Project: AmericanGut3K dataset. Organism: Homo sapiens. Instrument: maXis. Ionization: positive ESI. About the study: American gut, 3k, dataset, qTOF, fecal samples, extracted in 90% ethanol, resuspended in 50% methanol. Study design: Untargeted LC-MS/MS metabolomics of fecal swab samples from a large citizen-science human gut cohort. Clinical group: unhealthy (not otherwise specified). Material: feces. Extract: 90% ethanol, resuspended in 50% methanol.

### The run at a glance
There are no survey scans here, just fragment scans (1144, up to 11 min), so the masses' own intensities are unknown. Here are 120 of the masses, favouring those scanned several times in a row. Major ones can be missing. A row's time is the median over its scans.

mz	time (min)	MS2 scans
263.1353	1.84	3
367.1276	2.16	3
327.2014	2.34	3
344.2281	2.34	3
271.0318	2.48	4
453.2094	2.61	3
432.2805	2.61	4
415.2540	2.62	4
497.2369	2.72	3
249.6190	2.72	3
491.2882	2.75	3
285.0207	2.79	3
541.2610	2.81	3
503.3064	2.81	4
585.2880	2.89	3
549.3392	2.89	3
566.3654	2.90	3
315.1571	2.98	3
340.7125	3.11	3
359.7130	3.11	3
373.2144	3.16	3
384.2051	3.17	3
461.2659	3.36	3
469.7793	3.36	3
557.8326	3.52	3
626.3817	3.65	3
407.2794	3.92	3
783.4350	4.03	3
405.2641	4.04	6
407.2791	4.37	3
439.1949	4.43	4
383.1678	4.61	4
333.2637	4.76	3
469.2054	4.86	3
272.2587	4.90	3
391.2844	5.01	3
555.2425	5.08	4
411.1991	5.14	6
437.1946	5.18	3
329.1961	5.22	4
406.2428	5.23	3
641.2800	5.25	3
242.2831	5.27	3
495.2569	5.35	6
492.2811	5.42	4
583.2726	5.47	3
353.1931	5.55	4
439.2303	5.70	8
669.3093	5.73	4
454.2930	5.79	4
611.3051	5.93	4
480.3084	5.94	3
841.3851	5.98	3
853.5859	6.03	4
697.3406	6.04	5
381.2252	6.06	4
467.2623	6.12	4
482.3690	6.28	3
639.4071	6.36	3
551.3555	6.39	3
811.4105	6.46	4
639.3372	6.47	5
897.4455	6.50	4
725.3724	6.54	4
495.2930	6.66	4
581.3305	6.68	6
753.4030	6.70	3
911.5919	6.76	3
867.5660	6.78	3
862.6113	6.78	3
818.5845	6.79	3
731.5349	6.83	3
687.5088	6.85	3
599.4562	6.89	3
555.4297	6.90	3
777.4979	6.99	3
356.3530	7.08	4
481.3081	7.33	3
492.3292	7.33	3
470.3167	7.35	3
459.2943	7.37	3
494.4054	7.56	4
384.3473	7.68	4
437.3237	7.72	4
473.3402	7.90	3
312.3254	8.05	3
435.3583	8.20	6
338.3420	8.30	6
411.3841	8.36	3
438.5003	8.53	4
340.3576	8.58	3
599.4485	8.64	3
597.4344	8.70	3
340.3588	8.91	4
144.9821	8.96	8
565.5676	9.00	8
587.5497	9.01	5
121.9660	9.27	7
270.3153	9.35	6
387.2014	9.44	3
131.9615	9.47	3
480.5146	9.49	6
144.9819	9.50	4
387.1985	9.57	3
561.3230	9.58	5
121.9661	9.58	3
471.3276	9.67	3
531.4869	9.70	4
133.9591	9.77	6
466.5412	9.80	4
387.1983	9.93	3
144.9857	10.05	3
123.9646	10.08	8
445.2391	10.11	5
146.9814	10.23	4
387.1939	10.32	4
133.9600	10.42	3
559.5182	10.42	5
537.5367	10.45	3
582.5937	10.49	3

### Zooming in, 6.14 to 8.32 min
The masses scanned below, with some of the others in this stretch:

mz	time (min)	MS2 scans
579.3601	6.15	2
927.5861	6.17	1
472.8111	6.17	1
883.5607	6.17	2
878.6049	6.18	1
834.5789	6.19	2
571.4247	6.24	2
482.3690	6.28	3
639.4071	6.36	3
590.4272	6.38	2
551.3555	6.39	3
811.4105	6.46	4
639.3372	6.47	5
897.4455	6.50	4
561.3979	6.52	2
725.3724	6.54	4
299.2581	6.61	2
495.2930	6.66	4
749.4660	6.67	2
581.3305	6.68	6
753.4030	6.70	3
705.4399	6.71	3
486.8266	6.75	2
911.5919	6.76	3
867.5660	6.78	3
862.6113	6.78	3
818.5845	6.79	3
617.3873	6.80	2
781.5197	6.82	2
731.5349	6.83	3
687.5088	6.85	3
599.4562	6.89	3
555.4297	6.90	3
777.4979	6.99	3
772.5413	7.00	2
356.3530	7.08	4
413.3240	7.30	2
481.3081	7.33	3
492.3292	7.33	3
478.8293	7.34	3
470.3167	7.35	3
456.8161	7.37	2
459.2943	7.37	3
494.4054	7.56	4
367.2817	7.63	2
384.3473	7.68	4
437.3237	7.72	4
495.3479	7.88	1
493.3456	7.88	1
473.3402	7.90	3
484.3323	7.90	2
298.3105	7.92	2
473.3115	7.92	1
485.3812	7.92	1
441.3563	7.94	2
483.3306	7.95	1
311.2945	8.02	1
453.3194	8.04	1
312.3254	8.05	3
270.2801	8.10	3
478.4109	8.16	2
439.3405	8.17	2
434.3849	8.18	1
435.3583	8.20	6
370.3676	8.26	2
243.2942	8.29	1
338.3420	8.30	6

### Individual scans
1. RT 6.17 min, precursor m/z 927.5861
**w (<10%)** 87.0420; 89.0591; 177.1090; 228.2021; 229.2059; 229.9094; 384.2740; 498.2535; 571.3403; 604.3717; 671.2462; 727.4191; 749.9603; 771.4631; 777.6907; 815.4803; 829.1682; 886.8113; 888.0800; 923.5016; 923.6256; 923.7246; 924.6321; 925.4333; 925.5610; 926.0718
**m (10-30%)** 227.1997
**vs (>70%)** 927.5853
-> Tentatively CCCCCCCCCCCC(=O)OCCOCCOCCOCCOCCOCCOCCOCCOCCOCCOCCOCCOCCOCCOCCOCCO or a related isomer (C44H88O18, [M+Na]+). This scan alone may not settle the call. Confidence 0.58.

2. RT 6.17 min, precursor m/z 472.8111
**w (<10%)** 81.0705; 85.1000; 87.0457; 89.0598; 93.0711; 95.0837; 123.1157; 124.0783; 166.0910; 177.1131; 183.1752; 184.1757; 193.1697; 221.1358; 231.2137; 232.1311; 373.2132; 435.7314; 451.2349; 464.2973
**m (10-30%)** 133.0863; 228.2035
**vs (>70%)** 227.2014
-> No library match. Formula: undetermined. Fragments with one fitting formula: 133.0863 C6H13O3+, 89.0598 C4H9O2+. Commonly read as 133.0863 (polyethylene glycol unit), though other structures fit.

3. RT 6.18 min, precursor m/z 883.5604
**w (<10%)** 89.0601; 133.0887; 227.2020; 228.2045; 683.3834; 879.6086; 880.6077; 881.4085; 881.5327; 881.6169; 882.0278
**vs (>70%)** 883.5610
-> Assigned product ions: 683.3834 C30H60NaO15+, 89.0601 C4H9O2+. Ion formula probably C42H84NaO17+.

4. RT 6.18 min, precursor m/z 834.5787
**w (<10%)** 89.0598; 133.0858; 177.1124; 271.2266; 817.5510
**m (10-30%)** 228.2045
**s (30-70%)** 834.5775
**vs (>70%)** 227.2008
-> Fragment formulas: 227.2008 C14H27O2+, 133.0858 C6H13O3+. Likely CCCCCCCCCCCC(=O)OCCOCCOCCOCCOCCOCCOCCOCCOCCOCCOCCOCCOCCOCCO or a close isomer (C40H80O16, [M+NH4]+). Confidence 0.76. Likely class: Fatty Acyls.

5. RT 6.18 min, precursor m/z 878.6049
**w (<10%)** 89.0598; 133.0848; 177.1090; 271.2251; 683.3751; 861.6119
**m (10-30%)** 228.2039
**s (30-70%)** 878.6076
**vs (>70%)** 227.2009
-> Assigned ions: 227.2009 C14H27O2+, 133.0848 C6H13O3+, 89.0598 C4H9O2+. Likely CCCCCCCCCCCC(=O)OCCOCCOCCOCCOCCOCCOCCOCCOCCOCCOCCOCCOCCOCCOCCO or a close isomer (C42H84O17, [M+NH4]+). Confidence 0.76. Likely class: Fatty Acyls.

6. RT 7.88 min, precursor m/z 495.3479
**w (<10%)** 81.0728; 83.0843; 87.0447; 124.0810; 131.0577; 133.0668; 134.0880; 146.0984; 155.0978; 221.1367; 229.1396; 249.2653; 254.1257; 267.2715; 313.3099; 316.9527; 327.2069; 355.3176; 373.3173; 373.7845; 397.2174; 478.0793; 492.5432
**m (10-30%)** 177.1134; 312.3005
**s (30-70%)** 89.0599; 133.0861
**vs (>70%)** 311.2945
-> Ion formula probably C32H47O4+. This scan alone may not settle the call. Confidence 0.69.

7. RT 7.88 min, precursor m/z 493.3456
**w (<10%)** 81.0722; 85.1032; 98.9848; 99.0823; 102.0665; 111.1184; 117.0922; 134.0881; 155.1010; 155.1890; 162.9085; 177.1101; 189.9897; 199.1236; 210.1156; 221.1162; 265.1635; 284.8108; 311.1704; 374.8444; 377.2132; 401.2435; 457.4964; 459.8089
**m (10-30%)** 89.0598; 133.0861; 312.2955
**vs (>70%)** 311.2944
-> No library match. Formula: undetermined. Fragments with one fitting formula: 133.0861 C6H13O3+, 89.0598 C4H9O2+. Commonly read as 133.0861 (polyethylene glycol unit), 89.0598 (polyethylene glycol unit), though other structures fit.

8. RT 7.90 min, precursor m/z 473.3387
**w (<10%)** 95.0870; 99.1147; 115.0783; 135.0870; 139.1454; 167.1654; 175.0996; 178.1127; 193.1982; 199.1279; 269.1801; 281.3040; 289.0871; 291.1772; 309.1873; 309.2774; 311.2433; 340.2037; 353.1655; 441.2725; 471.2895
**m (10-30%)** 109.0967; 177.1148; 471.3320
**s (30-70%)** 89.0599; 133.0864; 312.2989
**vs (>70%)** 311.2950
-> Ion formula probably C28H45N2O4+. This scan alone may not settle the call. Confidence 0.52.

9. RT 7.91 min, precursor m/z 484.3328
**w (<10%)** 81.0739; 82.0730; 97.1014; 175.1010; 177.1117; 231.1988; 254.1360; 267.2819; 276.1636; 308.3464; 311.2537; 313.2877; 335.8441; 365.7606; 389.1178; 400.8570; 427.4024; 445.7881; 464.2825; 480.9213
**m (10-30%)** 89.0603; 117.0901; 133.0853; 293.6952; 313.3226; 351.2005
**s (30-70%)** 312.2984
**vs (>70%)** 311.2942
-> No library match. Formula: undetermined. Fragments with one fitting formula: 97.1014 C7H13+, 89.0603 C4H9O2+. Commonly read as 89.0603 (polyethylene glycol unit), though other structures fit.

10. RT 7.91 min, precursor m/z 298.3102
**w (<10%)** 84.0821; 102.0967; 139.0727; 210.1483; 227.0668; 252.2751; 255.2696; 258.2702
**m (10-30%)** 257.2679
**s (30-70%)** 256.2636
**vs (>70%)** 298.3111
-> Ion C19H40NO+, likely [M+H]+ of C19H39NO; structure open. Confidence 0.92. Likely class: Fatty Acyls. This scan alone may not settle the call.
Candidates for C19H39NO [M+H]+, with the chance of each:
  Hexadecanoic acid propylamide, CCCCCCCCCCCCCCCC(=O)NCCC (10%)
  other (90%)

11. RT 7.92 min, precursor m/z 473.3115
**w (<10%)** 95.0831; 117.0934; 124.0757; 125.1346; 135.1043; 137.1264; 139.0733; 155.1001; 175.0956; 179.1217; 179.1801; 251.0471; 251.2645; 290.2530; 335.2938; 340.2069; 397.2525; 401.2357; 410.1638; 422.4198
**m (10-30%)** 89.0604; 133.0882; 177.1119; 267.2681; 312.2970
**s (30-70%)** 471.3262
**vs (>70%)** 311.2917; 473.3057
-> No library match. Formula: undetermined. Fragments with one fitting formula: 124.0757 C7H10NO+, 89.0604 C4H9O2+. Commonly read as 89.0604 (polyethylene glycol unit), though other structures fit.

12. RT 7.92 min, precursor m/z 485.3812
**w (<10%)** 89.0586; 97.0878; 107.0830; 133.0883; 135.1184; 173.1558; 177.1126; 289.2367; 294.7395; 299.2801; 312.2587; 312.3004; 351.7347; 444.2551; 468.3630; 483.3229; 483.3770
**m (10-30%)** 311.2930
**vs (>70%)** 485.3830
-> Ion formula probably C28H53O6+. This scan alone may not settle the call.

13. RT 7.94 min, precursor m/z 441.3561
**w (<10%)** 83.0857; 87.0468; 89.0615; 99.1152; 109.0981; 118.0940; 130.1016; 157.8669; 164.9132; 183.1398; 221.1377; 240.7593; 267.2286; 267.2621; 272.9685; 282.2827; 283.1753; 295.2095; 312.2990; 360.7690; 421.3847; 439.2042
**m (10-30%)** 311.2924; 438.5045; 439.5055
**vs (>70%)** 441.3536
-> Ion formula probably C26H49O5+. This scan alone may not settle the call.

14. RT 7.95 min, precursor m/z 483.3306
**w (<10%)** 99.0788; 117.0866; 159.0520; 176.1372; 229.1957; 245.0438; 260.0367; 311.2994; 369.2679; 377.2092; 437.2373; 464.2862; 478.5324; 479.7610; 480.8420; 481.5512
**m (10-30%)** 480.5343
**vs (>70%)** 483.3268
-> Ion formula probably C25H48NaO7+. This ion alone may not settle the call.

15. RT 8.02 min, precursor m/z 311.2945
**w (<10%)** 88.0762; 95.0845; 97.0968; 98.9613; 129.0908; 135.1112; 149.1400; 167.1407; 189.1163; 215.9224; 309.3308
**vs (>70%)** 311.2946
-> Assigned product ions: 129.0908 C7H13O2+, 95.0845 C7H11+. Ion C20H39O2+, likely [M+H]+ of C20H38O2; structure open.

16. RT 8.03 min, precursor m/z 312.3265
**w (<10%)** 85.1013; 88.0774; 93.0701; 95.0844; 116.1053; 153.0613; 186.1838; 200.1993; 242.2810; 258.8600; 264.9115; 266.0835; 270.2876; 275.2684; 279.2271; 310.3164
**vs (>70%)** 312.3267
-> Fragment formulas: 200.1993 C12H26NO+, 186.1838 C11H24NO+, 95.0844 C7H11+, 93.0701 C7H9+, 85.1013 C6H13+. Ion C20H42NO+, likely [M+H]+ of C20H41NO; structure open.

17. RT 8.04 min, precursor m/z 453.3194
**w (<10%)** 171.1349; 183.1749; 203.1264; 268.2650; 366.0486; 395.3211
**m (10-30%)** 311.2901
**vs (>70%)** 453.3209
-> Ion formula probably C26H45O6+. This scan alone may not settle the call.

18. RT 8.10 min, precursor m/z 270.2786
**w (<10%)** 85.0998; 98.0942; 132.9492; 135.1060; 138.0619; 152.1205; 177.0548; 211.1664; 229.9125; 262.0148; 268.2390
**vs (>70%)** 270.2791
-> Ion formula probably C17H36NO+.

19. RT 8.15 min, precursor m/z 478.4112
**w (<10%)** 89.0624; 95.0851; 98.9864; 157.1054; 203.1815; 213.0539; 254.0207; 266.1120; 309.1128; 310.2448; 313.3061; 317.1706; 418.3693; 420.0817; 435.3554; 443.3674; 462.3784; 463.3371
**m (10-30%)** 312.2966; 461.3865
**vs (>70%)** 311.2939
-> Composition C26H56NO6+; not identified further. Some main peaks are unassigned, so the spectrum may be mixed.

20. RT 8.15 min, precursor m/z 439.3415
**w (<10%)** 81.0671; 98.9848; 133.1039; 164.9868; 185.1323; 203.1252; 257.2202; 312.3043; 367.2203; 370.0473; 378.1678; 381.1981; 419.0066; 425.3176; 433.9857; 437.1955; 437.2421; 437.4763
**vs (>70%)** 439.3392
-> Ion formula probably C24H48NaO5+. This ion alone may not settle the call.

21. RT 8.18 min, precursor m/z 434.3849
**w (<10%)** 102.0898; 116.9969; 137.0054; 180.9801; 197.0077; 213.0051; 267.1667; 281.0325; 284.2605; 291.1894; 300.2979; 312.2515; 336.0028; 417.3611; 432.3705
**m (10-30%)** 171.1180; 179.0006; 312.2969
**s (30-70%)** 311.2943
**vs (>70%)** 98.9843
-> Ion C24H52NO5+, likely [M+NH4]+ of C24H48O5; structure open. Some main peaks are unassigned, so the spectrum may be mixed.

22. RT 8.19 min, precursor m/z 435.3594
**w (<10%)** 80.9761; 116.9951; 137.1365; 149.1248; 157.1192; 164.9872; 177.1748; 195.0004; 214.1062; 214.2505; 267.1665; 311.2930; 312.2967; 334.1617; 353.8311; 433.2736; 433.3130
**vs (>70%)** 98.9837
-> Tentatively Tris(2-ethylhexyl)phosphate, CCCCC(CC)COP(=O)(OCC(CC)CCCC)OCC(CC)CCCC or a related isomer (C24H51O4P, [M+H]+). Confidence 0.56. Likely class: Organic phosphoric acids and derivatives. This scan alone may not settle the call.
Candidates for C24H51O4P [M+H]+, with the chance of each:
  Tris(2-ethylhexyl)phosphate, CCCCC(CC)COP(=O)(OCC(CC)CCCC)OCC(CC)CCCC (35%)
  other (65%)

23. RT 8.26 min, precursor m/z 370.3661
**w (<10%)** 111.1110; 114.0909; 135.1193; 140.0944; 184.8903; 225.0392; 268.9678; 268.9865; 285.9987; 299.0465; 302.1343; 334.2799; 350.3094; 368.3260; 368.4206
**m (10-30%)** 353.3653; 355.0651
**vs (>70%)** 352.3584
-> Ion formula probably C23H48NO2+. This scan alone may not settle the call. Confidence 0.78.

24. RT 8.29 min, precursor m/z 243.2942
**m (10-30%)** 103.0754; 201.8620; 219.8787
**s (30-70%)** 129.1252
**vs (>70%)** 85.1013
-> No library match. Formula: undetermined.

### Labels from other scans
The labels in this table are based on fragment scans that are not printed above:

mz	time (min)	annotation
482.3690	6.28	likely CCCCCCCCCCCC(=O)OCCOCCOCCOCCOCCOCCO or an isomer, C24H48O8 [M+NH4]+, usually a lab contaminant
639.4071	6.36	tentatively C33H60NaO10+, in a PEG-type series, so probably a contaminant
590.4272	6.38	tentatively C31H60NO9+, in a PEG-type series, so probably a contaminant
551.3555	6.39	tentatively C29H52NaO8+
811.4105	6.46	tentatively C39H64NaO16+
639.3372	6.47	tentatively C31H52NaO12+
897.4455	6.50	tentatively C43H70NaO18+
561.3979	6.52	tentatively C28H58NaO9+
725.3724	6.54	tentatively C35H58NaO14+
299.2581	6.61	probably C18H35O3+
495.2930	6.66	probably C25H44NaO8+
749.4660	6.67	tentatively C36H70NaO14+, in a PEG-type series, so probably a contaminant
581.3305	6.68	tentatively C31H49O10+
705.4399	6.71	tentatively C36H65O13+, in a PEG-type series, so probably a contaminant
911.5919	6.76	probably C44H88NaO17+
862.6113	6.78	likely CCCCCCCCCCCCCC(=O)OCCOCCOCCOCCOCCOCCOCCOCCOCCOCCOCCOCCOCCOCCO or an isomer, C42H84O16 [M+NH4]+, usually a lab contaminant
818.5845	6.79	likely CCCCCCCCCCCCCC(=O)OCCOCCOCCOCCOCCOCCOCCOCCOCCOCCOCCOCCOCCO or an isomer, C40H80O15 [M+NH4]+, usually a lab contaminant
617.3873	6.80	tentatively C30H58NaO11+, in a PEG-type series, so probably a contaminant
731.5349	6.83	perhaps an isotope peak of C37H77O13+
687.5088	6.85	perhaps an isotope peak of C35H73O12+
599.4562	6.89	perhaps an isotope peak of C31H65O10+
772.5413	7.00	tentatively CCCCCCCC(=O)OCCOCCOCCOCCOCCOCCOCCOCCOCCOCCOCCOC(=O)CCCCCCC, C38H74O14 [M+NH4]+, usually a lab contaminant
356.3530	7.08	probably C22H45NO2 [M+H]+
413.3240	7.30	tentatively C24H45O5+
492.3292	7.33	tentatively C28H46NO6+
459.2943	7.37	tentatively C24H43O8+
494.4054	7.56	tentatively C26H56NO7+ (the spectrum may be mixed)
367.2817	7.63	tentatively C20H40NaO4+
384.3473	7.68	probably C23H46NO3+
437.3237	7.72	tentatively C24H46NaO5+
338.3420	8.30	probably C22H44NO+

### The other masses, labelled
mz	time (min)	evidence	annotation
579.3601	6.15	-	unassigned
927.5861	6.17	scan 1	tentatively CCCCCCCCCCCC(=O)OCCOCCOCCOCCOCCOCCOCCOCCOCCOCCOCCOCCOCCOCCOCCOCCO or an isomer, C44H88O18 [M+Na]+, usually a lab contaminant
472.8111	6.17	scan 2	unassigned
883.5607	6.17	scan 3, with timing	probably [M+Na]+ of the molecule that gives 878.6049 (C42H84O17), usually a lab contaminant
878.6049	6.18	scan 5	likely CCCCCCCCCCCC(=O)OCCOCCOCCOCCOCCOCCOCCOCCOCCOCCOCCOCCOCCOCCOCCO or an isomer, C42H84O17 [M+NH4]+, usually a lab contaminant
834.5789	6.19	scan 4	likely CCCCCCCCCCCC(=O)OCCOCCOCCOCCOCCOCCOCCOCCOCCOCCOCCOCCOCCOCCO or an isomer, C40H80O16 [M+NH4]+, usually a lab contaminant
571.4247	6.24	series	probably an ethoxylated polymer, in a series with steps of C2H4O
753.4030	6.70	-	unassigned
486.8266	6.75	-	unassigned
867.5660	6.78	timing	probably [M+Na]+ of the molecule that gives 862.6113 (C42H84O16), usually a lab contaminant
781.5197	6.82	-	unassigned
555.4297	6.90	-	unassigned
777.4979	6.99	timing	probably [M+Na]+ of the molecule that gives 772.5413 (C38H74O14), usually a lab contaminant
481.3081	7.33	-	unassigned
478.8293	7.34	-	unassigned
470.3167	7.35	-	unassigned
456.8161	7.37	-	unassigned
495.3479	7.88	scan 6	tentatively C32H47O4+
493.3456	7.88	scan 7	unassigned
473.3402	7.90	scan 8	tentatively C28H45N2O4+
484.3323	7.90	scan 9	unassigned
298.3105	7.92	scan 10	probably C19H39NO [M+H]+
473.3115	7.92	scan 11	unassigned
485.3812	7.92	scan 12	tentatively C28H53O6+
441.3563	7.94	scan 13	tentatively C26H49O5+
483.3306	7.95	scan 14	tentatively C25H48NaO7+
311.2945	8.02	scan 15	probably C20H38O2 [M+H]+
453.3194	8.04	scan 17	tentatively C26H45O6+
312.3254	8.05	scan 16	probably C20H41NO [M+H]+
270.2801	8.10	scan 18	tentatively C17H36NO+
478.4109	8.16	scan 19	probably C26H56NO6+ (the spectrum may be mixed)
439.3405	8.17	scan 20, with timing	probably [M+Na]+ of the molecule that gives 434.3849 (C24H48O5)
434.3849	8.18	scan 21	probably C24H48O5 [M+NH4]+ (the spectrum may be mixed)
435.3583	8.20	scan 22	tentatively Tris(2-ethylhexyl)phosphate or an isomer, C24H51O4P [M+H]+, usually a lab contaminant
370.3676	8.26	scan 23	tentatively C23H48NO2+
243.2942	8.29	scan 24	unassigned

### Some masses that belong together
- At 6.18 min, 2 masses probably come from one molecule, likely CCCCCCCCCCCC(=O)OCCOCCOCCOCCOCCOCCOCCOCCOCCOCCOCCOCCOCCOCCOCCO or an isomer (C42H84O17), usually a lab contaminant: 878.6049 [M+NH4]+ and 883.5607 [M+Na]+.
- At 6.78 min, 2 masses probably come from one molecule, likely CCCCCCCCCCCCCC(=O)OCCOCCOCCOCCOCCOCCOCCOCCOCCOCCOCCOCCOCCOCCO or an isomer (C42H84O16), usually a lab contaminant: 862.6113 [M+NH4]+ and 867.5660 [M+Na]+.
- At 7.00 min, 2 masses probably come from one molecule, tentatively CCCCCCCC(=O)OCCOCCOCCOCCOCCOCCOCCOCCOCCOCCOCCOC(=O)CCCCCCC (C38H74O14), usually a lab contaminant: 772.5413 [M+NH4]+ and 777.4979 [M+Na]+.
- At 8.18 min, 2 masses probably come from one molecule, C24H48O5: 434.3849 [M+NH4]+ and 439.3405 [M+Na]+.